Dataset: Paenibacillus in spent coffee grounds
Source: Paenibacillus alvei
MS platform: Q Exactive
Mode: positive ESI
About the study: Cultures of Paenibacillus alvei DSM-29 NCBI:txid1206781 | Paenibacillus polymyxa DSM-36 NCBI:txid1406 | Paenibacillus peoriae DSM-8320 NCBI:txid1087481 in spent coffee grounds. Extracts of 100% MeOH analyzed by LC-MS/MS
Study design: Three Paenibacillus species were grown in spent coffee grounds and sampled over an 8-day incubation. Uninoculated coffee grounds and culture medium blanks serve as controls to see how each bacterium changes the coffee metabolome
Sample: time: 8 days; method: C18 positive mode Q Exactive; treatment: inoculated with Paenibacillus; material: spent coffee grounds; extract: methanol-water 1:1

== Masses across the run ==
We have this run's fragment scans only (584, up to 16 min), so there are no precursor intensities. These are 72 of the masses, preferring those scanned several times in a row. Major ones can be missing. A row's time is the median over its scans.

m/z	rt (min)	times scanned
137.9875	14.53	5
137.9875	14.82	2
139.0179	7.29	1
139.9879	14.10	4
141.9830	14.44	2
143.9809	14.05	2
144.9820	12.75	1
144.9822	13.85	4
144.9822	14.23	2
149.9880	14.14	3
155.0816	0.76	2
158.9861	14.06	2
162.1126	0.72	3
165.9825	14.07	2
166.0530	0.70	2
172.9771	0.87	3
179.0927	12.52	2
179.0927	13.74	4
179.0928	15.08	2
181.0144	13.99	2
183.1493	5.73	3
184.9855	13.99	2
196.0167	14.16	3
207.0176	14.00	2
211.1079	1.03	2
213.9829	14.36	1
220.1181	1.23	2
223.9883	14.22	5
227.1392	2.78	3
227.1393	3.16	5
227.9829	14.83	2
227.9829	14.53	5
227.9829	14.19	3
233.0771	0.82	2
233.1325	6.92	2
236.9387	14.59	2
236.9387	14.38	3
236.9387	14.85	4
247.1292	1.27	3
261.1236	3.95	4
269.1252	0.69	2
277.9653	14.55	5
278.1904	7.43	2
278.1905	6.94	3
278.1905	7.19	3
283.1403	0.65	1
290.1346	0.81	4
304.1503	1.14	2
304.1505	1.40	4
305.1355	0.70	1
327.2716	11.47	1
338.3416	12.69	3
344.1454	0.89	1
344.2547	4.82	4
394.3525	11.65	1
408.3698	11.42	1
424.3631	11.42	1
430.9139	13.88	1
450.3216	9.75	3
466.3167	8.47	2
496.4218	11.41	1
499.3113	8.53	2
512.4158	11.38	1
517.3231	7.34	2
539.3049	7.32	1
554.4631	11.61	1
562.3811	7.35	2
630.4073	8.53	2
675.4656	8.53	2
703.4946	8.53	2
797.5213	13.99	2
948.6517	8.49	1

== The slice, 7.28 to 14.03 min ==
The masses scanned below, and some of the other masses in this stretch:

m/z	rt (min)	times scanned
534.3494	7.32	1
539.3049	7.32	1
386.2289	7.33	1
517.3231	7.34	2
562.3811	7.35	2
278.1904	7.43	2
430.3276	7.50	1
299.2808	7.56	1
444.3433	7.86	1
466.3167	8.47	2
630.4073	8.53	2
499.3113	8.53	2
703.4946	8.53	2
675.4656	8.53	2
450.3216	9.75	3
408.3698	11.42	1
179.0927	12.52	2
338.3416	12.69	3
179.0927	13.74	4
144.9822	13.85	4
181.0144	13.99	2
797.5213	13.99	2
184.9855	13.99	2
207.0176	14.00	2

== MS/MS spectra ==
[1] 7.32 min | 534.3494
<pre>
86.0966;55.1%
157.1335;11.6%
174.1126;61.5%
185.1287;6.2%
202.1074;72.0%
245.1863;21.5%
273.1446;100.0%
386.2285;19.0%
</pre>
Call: Best ion formula, uncertain: C24H48N5O8+. This ion alone may not settle the call. (p = 0.85).
Peak assignments: 86.0966 C5H12N+; 157.1335 C8H17N2O+; 174.1126 C8H16NO3+; 185.1287 C9H17N2O2+; 202.1074 C9H16NO4+; 245.1863 C12H25N2O3+; 273.1446 C12H21N2O5+; 386.2285 C18H32N3O6+

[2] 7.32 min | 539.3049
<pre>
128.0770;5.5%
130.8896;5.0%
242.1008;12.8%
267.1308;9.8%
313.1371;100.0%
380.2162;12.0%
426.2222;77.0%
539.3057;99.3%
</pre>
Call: C24H44N4NaO8+; most likely C24H44N4O8 as [M+Na]+. No structure assigned. (p = 0.93). Likely class: Carboxylic acids and derivatives. This ion alone may not settle the call.
Peak assignments: 242.1008 C9H17NNaO5+; 267.1308 C8H19N4O6+; 313.1371 C12H22N2NaO6+; 380.2162 C17H31N3NaO5+; 426.2222 C18H33N3NaO7+; 539.3057 C24H44N4NaO8+ (precursor)

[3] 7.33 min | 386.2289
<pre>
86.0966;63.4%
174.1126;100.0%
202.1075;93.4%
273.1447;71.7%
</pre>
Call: Best ion formula, uncertain: C18H32N3O6+. (p = 0.63).
Peak assignments: 86.0966 C5H12N+; 174.1126 C8H16NO3+; 202.1075 C9H16NO4+; 273.1447 C12H21N2O5+

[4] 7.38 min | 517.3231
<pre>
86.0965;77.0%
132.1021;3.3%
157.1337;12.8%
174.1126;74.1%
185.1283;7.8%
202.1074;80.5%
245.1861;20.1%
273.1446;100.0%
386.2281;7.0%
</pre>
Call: Elutes with scan 2, and together they fit one molecule, C24H44N4O8, as [M+Na]+ there and [M+H]+ here. The ion is then C24H45N4O8+.
Peak assignments: 86.0965 C5H12N+; 157.1337 C8H17N2O+; 174.1126 C8H16NO3+; 185.1283 C9H17N2O2+; 202.1074 C9H16NO4+; 245.1861 C12H25N2O3+; 273.1446 C12H21N2O5+; 386.2281 C18H32N3O6+

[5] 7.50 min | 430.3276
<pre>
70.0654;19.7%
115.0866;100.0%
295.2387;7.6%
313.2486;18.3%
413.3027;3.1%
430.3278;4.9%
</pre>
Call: C22H44N3O5+; most likely C22H43N3O5 as [M+H]+. No structure assigned. (p = 0.99). Likely class: Carboxylic acids and derivatives.
Peak assignments: 70.0654 C4H8N+; 115.0866 C5H11N2O+; 295.2387 C17H31N2O2+; 313.2486 C17H33N2O3+; 430.3278 C22H44N3O5+ (precursor)
Chance of each structure for C22H43N3O5 [M+H]+: CCCCCCCCCC(O)CC(=O)NC(CCCN)C(=O)NC(C(=O)O)C(C)C (in silico) 18%; none of these 82%

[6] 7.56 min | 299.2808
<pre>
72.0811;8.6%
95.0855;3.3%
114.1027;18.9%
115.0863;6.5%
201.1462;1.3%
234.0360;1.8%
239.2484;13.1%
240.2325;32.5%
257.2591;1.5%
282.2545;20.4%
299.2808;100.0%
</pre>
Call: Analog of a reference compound (CCCCCCCCCC(=O)NCCCCN=C(N)N); mass difference +14.0157, +CH2. Likely C16H34N4O, observed as [M+H]+. Reads as one more CH2 (methylated form or homolog).
Peak assignments: 72.0811 C4H10N+; 114.1027 C5H12N3+; 115.0863 C5H11N2O+; 239.2484 C15H31N2+ loss of CH4N2O; 240.2325 C15H30NO+ loss of CH5N3; 257.2591 C15H33N2O+ loss of CH2N2; 282.2545 C16H32N3O+ loss of NH3; 299.2808 C16H35N4O+ (precursor)

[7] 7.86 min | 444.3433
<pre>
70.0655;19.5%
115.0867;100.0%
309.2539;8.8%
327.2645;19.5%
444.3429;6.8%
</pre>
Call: C23H46N3O5+; most likely C23H45N3O5 as [M+H]+. No structure assigned. (p = 0.99). Likely class: Carboxylic acids and derivatives.
Peak assignments: 70.0655 C4H8N+; 115.0867 C5H11N2O+; 309.2539 C18H33N2O2+; 327.2645 C18H35N2O3+; 444.3429 C23H46N3O5+ (precursor)
Chance of each structure for C23H45N3O5 [M+H]+: CCCCCCCCCCC(O)CC(=O)NC(CCCN)C(=O)NC(C(=O)O)C(C)C (in silico) 18%; none of these 82%

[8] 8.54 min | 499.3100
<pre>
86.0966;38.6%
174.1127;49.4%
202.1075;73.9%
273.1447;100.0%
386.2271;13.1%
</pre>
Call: Formula: undetermined. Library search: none.

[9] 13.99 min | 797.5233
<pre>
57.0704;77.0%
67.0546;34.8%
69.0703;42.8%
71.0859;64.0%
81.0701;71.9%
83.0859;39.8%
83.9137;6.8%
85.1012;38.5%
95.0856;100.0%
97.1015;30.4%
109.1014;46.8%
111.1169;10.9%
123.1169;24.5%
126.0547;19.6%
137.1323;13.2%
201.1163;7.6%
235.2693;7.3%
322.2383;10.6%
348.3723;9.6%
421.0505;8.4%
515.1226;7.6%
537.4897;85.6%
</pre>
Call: Formula: undetermined. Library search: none.

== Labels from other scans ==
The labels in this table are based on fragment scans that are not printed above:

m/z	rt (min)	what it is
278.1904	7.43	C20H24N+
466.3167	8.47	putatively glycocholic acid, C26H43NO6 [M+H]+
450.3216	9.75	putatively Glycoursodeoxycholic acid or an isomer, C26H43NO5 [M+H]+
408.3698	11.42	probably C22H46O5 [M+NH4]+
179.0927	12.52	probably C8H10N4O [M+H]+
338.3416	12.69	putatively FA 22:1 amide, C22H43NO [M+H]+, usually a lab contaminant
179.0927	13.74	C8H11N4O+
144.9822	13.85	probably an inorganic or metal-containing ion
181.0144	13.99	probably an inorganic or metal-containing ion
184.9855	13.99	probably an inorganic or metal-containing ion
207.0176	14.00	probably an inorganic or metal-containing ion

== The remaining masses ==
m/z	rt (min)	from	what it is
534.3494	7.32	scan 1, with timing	probably [M+NH4]+ of the molecule that gives 517.3231 (C24H44N4O8)
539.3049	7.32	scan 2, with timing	probably [M+Na]+ of the molecule that gives 517.3231 (C24H44N4O8)
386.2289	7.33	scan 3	tentatively C18H32N3O6+
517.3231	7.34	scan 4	probably C24H44N4O8 [M+H]+
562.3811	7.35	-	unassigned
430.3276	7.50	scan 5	probably C22H43N3O5 [M+H]+
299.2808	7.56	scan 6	probably C16H34N4O [M+H]+
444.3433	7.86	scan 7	probably C23H45N3O5 [M+H]+
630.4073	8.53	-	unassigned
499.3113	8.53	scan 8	unassigned
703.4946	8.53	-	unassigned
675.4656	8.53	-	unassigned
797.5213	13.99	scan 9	unassigned

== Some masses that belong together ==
- At 7.34 min, 3 masses probably come from one molecule, C24H44N4O8: 517.3231 [M+H]+, 539.3049 [M+Na]+ and 534.3494 [M+NH4]+.